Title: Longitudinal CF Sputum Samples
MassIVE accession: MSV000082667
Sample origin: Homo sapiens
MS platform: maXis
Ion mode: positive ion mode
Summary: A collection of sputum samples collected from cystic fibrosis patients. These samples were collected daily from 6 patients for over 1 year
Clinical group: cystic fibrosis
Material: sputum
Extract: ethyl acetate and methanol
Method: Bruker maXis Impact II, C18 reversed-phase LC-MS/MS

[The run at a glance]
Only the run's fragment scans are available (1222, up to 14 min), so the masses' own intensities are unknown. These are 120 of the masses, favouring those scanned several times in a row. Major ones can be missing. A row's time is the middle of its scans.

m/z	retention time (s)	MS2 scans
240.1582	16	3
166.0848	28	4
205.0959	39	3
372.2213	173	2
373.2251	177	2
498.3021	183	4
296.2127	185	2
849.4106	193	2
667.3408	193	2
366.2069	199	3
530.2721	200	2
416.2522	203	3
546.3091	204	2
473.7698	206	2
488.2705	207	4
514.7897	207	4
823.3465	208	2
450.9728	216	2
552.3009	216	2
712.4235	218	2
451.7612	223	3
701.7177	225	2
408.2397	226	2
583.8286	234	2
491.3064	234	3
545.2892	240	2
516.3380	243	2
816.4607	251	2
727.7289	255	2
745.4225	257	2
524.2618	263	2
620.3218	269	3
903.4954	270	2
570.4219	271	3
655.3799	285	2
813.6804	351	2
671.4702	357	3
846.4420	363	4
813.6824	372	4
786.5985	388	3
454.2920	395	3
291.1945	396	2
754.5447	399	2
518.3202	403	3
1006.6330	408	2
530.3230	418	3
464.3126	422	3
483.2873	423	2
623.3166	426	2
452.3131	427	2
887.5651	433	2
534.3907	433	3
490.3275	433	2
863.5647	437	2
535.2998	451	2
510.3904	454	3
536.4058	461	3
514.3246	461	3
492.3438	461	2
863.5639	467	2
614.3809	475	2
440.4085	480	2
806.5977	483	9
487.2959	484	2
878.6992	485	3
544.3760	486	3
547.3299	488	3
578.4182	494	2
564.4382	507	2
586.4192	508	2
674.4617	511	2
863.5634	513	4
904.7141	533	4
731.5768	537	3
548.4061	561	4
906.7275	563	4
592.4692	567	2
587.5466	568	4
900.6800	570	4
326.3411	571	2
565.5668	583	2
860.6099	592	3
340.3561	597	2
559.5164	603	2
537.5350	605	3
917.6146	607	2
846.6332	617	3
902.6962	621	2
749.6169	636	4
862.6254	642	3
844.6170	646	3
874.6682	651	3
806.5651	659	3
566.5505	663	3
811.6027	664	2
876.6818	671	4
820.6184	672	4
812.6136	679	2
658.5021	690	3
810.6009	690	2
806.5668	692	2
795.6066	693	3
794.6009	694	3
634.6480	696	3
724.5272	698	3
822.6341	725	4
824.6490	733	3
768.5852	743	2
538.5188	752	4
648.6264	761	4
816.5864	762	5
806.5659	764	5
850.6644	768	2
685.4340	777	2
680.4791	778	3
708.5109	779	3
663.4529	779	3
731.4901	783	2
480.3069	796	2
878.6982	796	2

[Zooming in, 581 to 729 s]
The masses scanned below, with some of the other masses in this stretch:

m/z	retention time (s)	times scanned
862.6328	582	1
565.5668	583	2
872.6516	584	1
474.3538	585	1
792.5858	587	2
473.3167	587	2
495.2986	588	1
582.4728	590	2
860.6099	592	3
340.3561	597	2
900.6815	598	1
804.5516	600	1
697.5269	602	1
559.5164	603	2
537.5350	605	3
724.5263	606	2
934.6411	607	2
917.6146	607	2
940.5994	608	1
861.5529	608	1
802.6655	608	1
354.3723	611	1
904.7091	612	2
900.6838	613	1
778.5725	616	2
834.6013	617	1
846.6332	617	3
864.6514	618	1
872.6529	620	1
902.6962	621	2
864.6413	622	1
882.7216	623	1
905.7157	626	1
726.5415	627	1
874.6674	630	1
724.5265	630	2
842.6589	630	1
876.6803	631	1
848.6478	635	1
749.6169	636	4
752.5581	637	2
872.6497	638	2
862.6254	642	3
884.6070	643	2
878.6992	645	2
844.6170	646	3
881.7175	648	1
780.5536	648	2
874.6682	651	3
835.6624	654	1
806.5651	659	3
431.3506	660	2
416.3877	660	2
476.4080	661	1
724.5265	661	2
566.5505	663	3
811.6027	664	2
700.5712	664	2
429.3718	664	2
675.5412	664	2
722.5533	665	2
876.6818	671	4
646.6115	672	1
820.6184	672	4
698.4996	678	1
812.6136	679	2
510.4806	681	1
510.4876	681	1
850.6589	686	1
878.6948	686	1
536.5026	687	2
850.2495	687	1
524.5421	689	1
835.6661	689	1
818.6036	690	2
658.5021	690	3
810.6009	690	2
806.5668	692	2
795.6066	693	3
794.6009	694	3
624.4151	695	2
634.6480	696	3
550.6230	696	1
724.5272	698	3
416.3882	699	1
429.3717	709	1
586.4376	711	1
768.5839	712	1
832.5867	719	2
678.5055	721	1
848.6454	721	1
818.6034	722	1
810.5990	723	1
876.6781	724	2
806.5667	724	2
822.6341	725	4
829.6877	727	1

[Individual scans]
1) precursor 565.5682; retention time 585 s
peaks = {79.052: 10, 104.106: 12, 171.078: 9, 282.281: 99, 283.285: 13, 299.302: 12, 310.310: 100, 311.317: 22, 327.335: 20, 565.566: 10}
Composition C36H73N2O2+; not identified further. This scan alone may not settle the call.

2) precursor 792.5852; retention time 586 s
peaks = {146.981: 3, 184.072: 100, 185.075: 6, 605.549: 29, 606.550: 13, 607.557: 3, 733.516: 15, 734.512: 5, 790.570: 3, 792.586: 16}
Composition C46H83NO7P+; not identified further. (p = 0.93). Class: Glycerophospholipids. This scan alone may not settle the call.
Peaks:
- 733.516 C43H74O7P+ loss of C3H9N
- 792.586 C46H83NO7P+ precursor

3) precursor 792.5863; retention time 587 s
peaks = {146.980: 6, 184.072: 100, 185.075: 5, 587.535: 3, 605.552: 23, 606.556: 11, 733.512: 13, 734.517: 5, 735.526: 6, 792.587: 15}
Probably PC O-38:6, C46H82NO7P, as [M+H]+. This scan alone may not settle the call. (p = 0.75).
Peaks:
- 605.552 C42H71NO+•
- 733.512 C43H74O7P+ loss of C3H9N
- 735.526 C43H76O7P+ loss of C3H7N
- 792.587 C46H83NO7P+ precursor

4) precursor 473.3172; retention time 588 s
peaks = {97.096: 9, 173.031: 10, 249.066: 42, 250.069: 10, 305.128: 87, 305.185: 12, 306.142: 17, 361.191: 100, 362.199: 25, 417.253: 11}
C29H46O3P+; most likely C29H45O3P as [M+H]+. No structure assigned. (p = 0.88). Class: Benzene and substituted derivatives.
Candidates for C29H45O3P [M+H]+, with the chance of each:
- bis(2,4-ditert-butylphenyl) methyl phosphite, COP(Oc1ccc(C(C)(C)C)cc1C(C)(C)C)Oc1ccc(C(C)(C)C)cc1C(C)(C)C 0.29
- CC(C)(C)c1ccc(OP(C)(=O)Oc2ccc(C(C)(C)C)cc2C(C)(C)C)c(C(C)(C)C)c1 0.09
- Cc1cc(C(C)(C)C)c(OP(O)Oc2ccc(C(C)(C)C)cc2C(C)(C)C)c(C(C)(C)C)c1 0.04
- other 0.58
Peaks:
- 249.066 C13H14O3P+
- 305.128 C17H22O3P+ loss of C12H24
- 361.191 C21H30O3P+ loss of C8H16
- 362.199 C21H31O3P+•
- 417.253 C25H38O3P+ loss of C4H8

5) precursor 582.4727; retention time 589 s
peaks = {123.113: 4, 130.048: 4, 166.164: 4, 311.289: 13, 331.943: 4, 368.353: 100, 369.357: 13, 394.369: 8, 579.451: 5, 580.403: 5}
Ion formula probably C34H64NO6+. This scan alone may not settle the call.

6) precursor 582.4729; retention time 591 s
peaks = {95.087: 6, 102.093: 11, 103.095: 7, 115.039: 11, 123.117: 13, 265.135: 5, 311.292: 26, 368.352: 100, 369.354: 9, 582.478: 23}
Ion formula probably C34H64NO6+. This scan alone may not settle the call. (p = 0.79).
Peaks:
- 115.039 C5H7O3+
- 311.292 C20H39O2+
- 368.352 C23H46NO2+

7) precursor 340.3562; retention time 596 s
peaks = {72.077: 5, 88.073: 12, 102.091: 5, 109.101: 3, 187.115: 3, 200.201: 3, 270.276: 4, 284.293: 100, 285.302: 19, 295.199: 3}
[M+H]+ of C22H45NO; a weak lead is N-butyloctadecanamide, CCCCCCCCCCCCCCCCCC(=O)NCCCC or something close to it. (p = 0.51).
Candidates for C22H45NO [M+H]+, with the chance of each:
- N-butyloctadecanamide, CCCCCCCCCCCCCCCCCC(=O)NCCCC 0.12
- other 0.88
Peaks:
- 102.091 C5H12NO+
- 270.276 C17H36NO+ loss of C5H10
- 284.293 C18H38NO+ loss of C4H8

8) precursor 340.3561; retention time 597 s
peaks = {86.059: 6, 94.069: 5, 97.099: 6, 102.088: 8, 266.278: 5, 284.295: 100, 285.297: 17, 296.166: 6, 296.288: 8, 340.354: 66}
Composition C22H46NO+; not identified further. This scan alone may not settle the call.

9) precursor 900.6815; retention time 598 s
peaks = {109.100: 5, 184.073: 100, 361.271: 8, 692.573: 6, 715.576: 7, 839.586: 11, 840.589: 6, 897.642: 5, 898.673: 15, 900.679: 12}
Ion formula probably C54H95NO7P+. This scan alone may not settle the call.

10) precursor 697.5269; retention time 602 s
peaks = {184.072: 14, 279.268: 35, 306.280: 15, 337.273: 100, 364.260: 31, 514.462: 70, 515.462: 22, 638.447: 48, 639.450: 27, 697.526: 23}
Tentatively the lipid SM 32:1;O2 (C37H75N2O6P, [M+Na]+). This scan alone may not settle the call. (p = 0.68).
Peaks:
- 279.268 C19H35O+
- 638.447 C34H66NNaO6P+ loss of C3H9N
- 697.526 C37H75N2NaO6P+ precursor

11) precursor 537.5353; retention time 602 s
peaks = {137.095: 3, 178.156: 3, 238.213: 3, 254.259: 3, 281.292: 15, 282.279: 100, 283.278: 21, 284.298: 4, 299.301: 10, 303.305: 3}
Composition C34H69N2O2+; not identified further. This scan alone may not settle the call.

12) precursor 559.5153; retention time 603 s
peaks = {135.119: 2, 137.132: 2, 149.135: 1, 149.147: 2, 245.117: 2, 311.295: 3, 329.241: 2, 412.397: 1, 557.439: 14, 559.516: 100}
Ion formula probably C34H68N2NaO2+. Another ion of the same compound would help confirm this.

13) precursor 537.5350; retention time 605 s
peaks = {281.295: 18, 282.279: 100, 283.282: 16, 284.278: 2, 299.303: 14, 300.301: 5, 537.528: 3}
Composition C34H69N2O2+; not identified further. This scan alone may not settle the call.

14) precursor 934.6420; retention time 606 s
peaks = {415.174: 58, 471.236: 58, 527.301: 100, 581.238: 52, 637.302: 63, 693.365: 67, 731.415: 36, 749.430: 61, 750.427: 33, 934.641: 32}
Ion formula probably C56H88NO10+. Another ion of the same compound would help confirm this.

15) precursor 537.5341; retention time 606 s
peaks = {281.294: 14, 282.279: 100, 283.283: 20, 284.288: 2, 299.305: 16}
Composition C34H69N2O2+; not identified further. This scan alone may not settle the call.

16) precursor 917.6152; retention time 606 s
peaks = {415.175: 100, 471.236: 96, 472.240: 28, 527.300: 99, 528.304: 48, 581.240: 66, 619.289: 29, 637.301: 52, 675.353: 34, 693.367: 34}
Ion formula probably C56H85O10+. This scan alone may not settle the call.

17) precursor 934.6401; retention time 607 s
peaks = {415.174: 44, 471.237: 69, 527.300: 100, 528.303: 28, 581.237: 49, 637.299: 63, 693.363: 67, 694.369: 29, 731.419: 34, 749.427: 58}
Ion formula probably C56H88NO10+. Another ion of the same compound would help confirm this. (p = 0.72).
Peaks:
- 415.174 C23H27O7+
- 527.300 C34H41NO4+•
- 581.237 C32H37O10+
- 637.299 C36H45O10+

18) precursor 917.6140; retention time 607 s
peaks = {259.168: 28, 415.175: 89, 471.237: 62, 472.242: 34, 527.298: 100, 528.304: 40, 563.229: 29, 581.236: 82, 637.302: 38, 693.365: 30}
Ion formula probably C56H85O10+. This scan alone may not settle the call.

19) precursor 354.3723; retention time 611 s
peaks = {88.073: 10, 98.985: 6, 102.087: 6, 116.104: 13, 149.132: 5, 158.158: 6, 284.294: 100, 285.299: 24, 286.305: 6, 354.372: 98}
C23H48NO+; most likely C23H47NO as [M+H]+. No structure assigned. This scan alone may not settle the call. (p = 0.89).
Candidates for C23H47NO [M+H]+, with the chance of each:
- amylamine-C18:0, CCCCCCCCCCCCCCCCCC(=O)NCCCCC 0.15
- N-(3-methylbutyl)octadecanamide, CCCCCCCCCCCCCCCCCC(=O)NCCC(C)C 0.03
- other 0.82
Peaks:
- 149.132 C11H17+
- 284.294 C18H38NO+ loss of C5H10
- 354.372 C23H48NO+ precursor

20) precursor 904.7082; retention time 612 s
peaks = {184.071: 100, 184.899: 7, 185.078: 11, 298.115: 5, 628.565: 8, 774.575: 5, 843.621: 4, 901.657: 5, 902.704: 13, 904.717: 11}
Ion formula probably C54H99NO7P+. This scan alone may not settle the call. (p = 0.77).
Peaks:
- 628.565 C41H74NO3+
- 774.575 C46H81NO6P+ loss of C8H18O
- 904.717 C54H99NO7P+ precursor

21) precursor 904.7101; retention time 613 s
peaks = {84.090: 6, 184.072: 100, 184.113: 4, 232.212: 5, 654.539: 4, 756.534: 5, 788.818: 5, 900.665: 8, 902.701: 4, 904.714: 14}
Probably PC O-46:6, C54H98NO7P, as [M+H]+. (p = 0.77)

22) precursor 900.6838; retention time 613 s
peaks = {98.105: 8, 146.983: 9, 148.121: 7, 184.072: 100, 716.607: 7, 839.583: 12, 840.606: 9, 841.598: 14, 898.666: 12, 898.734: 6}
Tentatively the lipid PC O-46:8 (C54H94NO7P, [M+H]+). This scan alone may not settle the call. (p = 0.68).
Peaks:
- 146.983 C4H4O4P+

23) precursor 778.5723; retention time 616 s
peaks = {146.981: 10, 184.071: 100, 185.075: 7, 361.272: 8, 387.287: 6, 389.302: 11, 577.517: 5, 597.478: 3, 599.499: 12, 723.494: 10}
C45H81NO7P+; most likely C45H80NO7P as [M+H]+. No structure assigned. (p = 0.75).
Peaks:
- 361.272 C23H37O3+
- 387.287 C25H39O3+
- 389.302 C25H41O3+
- 599.499 C39H67O4+ loss of C6H14NO3P

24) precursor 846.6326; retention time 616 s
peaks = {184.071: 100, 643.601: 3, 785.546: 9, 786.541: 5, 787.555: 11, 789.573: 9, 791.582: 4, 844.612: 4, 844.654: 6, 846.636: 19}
Tentatively the lipid PC O-42:7 (C50H88NO7P, [M+H]+). This scan alone may not settle the call. (p = 0.69).
Peaks:
- 787.555 C47H80O7P+ loss of C3H9N
- 789.573 C47H82O7P+ loss of C3H7N
- 846.636 C50H89NO7P+ precursor

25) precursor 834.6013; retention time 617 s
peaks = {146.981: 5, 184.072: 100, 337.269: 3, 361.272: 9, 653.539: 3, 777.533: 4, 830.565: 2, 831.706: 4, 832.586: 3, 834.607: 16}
Probably PC 40:6, C48H84NO8P, as [M+H]+. (p = 0.82).
Peaks:
- 361.272 C23H37O3+

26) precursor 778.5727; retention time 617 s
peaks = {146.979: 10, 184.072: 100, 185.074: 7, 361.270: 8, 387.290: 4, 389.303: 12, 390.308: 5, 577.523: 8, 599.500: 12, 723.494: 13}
C45H81NO7P+; most likely C45H80NO7P as [M+H]+. No structure assigned. (p = 0.75).
Peaks:
- 361.270 C23H37O3+
- 389.303 C25H41O3+
- 599.500 C39H67O4+ loss of C6H14NO3P

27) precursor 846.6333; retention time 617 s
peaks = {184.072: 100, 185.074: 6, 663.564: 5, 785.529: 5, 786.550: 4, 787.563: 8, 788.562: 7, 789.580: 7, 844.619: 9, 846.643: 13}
Tentatively the lipid PC O-42:7 (C50H88NO7P, [M+H]+). This scan alone may not settle the call. (p = 0.69).
Peaks:
- 787.563 C47H80O7P+ loss of C3H9N

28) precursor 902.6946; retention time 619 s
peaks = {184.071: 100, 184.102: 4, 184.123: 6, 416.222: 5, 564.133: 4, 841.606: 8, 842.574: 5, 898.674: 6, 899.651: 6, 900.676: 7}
Ion formula probably C54H97NO7P+. (p = 0.67)

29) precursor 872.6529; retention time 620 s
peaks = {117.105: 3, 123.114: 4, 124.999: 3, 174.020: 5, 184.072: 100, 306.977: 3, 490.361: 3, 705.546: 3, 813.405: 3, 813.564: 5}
Lipid: PC O-44:8 (C52H90NO7P, [M+H]+).

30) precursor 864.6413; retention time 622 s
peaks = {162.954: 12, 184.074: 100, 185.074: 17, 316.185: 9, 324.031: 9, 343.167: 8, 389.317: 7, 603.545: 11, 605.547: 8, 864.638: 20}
Probably PC 42:5, C50H90NO8P, as [M+H]+. This scan alone may not settle the call. (p = 0.80).
Peaks:
- 316.185 C12H31NO6P+
- 343.167 C24H23O2+
- 605.547 C39H73O4+
- 864.638 C50H91NO8P+ precursor

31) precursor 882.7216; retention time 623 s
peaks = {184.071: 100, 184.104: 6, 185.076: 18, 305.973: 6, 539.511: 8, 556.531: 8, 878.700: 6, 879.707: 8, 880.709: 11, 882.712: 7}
Ion formula probably C52H99NO7P+. The selected precursor is its M+2 isotope peak.

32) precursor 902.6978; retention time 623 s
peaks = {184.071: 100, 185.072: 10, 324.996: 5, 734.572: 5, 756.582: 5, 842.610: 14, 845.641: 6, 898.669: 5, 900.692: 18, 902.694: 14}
Ion formula probably C54H97NO7P+.

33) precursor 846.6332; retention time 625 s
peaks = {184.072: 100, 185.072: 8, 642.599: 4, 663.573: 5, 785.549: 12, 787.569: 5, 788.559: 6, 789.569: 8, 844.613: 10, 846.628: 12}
Tentatively the lipid PC O-42:7 (C50H88NO7P, [M+H]+). This scan alone may not settle the call. (p = 0.69)

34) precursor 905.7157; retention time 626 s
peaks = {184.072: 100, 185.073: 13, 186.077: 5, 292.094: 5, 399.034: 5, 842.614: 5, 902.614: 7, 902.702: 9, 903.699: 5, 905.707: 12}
Probably PC O-46:6, C54H98NO7P, as [M+H]+. The selected precursor is its M+1 isotope peak. (p = 0.73)

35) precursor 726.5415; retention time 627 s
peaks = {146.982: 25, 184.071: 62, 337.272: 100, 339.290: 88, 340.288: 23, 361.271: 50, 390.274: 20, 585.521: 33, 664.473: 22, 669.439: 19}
Ion formula probably C41H77NO7P+. (p = 0.79).
Peaks:
- 337.272 C21H37O3+
- 339.290 C24H37N+•
- 361.271 C23H37O3+
- 585.521 C39H69O3+ loss of C2H8NO4P

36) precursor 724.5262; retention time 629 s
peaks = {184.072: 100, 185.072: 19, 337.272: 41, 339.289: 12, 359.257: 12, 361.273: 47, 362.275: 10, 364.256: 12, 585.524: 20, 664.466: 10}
Composition C41H75NO7P+; not identified further. (p = 0.94). Class: Glycerophospholipids.
Peaks:
- 337.272 C21H37O3+
- 359.257 C23H35O3+
- 361.273 C23H37O3+
- 664.466 C38H67NO6P+ loss of C3H8O

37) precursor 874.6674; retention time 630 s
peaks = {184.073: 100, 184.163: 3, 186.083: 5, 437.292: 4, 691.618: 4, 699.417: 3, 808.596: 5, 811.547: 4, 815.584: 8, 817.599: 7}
Probably PC O-44:7, C52H92NO7P, as [M+H]+. This scan alone may not settle the call. (p = 0.71).
Peaks:
- 808.596 C50H83NO5P+

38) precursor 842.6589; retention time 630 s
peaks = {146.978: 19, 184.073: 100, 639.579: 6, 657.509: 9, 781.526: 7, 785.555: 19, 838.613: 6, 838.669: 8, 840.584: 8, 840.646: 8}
Composition C48H93NO8P+; not identified further.

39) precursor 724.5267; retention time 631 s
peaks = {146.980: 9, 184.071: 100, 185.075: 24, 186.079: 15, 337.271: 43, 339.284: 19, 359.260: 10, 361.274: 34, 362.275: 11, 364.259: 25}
Composition C41H75NO7P+; not identified further. (p = 0.94). Class: Glycerophospholipids.
Peaks:
- 337.271 C21H37O3+
- 359.260 C26H33N+•
- 361.274 C26H35N+•

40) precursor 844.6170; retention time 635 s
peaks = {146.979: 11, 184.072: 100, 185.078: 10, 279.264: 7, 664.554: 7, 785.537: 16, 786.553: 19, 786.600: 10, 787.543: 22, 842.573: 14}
Ion formula probably C48H88NNaO7P+. (p = 0.52).
Peaks:
- 279.264 C17H36NaO+
- 785.537 C45H79NaO7P+ loss of C3H9N
- 787.543 C44H79NNaO7P+•

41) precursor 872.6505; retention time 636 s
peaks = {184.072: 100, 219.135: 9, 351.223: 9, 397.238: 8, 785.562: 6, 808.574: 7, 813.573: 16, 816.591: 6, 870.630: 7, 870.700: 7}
Ion formula probably C52H91NO7P+. This scan alone may not settle the call. (p = 0.72).
Peaks:
- 813.573 C49H82O7P+ loss of C3H9N

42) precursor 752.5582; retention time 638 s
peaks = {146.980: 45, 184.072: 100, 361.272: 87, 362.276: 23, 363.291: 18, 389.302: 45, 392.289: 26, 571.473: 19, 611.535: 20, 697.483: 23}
Composition C43H79NO7P+; not identified further. (p = 0.98).
Peaks:
- 361.272 C23H37O3+
- 363.291 C26H37N+•
- 389.302 C25H41O3+
- 392.289 C20H43NO4P+
- 571.473 C40H61NO+•
- 611.535 C41H71O3+ loss of C2H8NO4P

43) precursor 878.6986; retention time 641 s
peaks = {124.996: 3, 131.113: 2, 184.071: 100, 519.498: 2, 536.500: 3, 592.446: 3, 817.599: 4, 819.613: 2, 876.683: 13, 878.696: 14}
ether phosphatidylcholine; PC O-44:5; C52H96NO7P; [M+H]+.

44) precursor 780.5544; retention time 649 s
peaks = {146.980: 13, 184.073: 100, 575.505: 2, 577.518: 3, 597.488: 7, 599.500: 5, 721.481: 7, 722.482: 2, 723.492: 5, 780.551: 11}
Ion formula probably C42H80NNaO8P+. (p = 0.62). Class: Glycerophospholipids.
Peaks:
- 146.980 C2H5NaO4P+
- 780.551 C42H80NNaO8P+ precursor

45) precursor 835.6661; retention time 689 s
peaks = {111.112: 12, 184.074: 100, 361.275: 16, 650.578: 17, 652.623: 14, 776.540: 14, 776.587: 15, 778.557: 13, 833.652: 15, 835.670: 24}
Probably SM 44:5;O2, C49H91N2O6P, as [M+H]+. (p = 0.75).
Peaks:
- 650.578 C37H81NO5P+ loss of C12H11NO
- 776.587 C46H83NO6P+ loss of C3H9N
- 835.670 C49H92N2O6P+ precursor

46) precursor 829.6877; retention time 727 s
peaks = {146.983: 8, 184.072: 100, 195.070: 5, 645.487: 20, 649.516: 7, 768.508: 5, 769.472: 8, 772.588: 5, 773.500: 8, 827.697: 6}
Probably PC O-40:2, C48H94NO7P, as [M+H]+. The selected precursor is its M+1 isotope peak. (p = 0.75)

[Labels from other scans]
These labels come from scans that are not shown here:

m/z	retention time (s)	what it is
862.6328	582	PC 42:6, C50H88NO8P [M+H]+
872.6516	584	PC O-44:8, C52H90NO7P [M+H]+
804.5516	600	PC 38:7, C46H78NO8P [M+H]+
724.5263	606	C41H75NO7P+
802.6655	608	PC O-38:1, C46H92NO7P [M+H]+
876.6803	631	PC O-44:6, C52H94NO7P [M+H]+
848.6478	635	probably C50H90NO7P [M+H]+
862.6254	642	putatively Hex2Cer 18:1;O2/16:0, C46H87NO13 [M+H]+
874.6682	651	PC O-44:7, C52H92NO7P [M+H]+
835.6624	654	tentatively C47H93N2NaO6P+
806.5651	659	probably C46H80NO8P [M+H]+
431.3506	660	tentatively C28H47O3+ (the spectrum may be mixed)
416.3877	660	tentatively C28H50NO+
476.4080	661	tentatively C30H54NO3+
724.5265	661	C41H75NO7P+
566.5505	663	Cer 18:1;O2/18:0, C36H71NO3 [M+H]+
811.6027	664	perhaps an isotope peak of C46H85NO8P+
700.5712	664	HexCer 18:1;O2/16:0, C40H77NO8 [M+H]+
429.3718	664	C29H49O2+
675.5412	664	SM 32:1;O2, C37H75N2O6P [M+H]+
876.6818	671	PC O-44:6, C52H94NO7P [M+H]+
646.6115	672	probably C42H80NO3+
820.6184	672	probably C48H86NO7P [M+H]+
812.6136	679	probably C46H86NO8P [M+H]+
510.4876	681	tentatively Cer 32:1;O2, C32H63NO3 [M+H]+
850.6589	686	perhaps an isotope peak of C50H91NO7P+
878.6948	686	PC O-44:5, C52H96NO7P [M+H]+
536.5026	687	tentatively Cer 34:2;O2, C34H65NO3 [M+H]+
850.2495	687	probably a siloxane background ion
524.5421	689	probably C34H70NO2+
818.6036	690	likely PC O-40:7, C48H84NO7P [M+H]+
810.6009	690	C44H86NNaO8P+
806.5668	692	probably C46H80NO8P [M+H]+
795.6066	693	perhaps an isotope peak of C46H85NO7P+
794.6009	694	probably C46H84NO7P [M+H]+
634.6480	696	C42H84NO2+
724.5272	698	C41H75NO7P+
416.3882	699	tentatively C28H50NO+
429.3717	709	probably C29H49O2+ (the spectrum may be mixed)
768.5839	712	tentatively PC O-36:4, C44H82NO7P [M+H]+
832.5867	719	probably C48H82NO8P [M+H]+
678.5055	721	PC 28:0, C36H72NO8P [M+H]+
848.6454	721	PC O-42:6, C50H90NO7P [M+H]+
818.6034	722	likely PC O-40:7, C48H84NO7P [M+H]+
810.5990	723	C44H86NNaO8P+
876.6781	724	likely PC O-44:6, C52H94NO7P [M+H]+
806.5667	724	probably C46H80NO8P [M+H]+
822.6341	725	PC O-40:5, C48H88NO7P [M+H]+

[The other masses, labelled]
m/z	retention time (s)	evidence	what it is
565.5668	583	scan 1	probably C36H73N2O2+
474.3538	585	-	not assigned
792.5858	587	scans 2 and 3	likely PC O-38:6, C46H82NO7P [M+H]+
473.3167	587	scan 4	probably C29H45O3P [M+H]+
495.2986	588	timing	probably [M+Na]+ of the molecule that gives 473.3167 (C29H45O3P)
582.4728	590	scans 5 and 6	tentatively C34H64NO6+
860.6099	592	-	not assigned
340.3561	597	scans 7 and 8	tentatively N-butyloctadecanamide or an isomer, C22H45NO [M+H]+
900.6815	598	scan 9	tentatively C54H95NO7P+
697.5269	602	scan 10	tentatively SM 32:1;O2, C37H75N2O6P [M+Na]+
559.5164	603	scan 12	tentatively C34H68N2NaO2+
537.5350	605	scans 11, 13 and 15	probably C34H69N2O2+
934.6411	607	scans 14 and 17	tentatively C56H88NO10+
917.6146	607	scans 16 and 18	tentatively C56H85O10+
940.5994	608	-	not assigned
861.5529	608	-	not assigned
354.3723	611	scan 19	probably C23H47NO [M+H]+
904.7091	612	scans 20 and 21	likely PC O-46:6, C54H98NO7P [M+H]+
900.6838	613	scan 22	tentatively PC O-46:8, C54H94NO7P [M+H]+
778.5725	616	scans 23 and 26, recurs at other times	probably C45H80NO7P [M+H]+ (perhaps background, or a peak's tail)
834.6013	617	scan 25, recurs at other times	likely PC 40:6, C48H84NO8P [M+H]+ (perhaps background, or a peak's tail)
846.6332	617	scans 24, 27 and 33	tentatively PC O-42:7, C50H88NO7P [M+H]+
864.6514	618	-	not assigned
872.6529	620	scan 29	PC O-44:8, C52H90NO7P [M+H]+
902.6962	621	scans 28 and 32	tentatively C54H97NO7P+
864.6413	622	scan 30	likely PC 42:5, C50H90NO8P [M+H]+
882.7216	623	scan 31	perhaps an isotope peak of C52H99NO7P+
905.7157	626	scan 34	perhaps an isotope peak of C54H99NO7P+
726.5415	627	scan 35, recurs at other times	tentatively C41H77NO7P+ (perhaps background, or a peak's tail)
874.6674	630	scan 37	likely PC O-44:7, C52H92NO7P [M+H]+
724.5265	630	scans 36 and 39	C41H75NO7P+
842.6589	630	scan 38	probably C48H93NO8P+
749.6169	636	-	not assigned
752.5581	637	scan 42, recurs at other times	C43H79NO7P+ (perhaps background, or a peak's tail)
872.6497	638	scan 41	tentatively C52H91NO7P+
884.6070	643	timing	probably [M+Na]+ of the molecule that gives 862.6254 (putatively Hex2Cer 18:1;O2/16:0)
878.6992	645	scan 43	PC O-44:5, C52H96NO7P [M+H]+
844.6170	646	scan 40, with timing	tentatively C48H88NNaO7P+, though it may just be [M+H-H2O]+ of the molecule that gives 862.6254 (putatively Hex2Cer 18:1;O2/16:0)
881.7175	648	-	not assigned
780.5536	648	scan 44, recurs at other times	tentatively C42H80NNaO8P+ (perhaps background, or a peak's tail)
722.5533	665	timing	probably [M+Na]+ of the molecule that gives 700.5712 (HexCer 18:1;O2/16:0)
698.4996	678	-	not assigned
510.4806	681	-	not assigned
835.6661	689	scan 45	likely SM 44:5;O2, C49H91N2O6P [M+H]+
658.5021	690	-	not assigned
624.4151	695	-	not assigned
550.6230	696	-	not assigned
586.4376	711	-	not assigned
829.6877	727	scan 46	perhaps an isotope peak of C48H95NO7P+

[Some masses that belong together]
- At 587 s, 2 masses probably come from one molecule, C29H45O3P: 473.3167 [M+H]+ and 495.2986 [M+Na]+.
- At 642 s, 2 masses probably come from one molecule, putatively Hex2Cer 18:1;O2/16:0 (C46H87NO13): 862.6254 [M+H]+ and 884.6070 [M+Na]+.
- At 664 s, 2 masses probably come from one molecule, HexCer 18:1;O2/16:0 (C40H77NO8): 700.5712 [M+H]+ and 722.5533 [M+Na]+.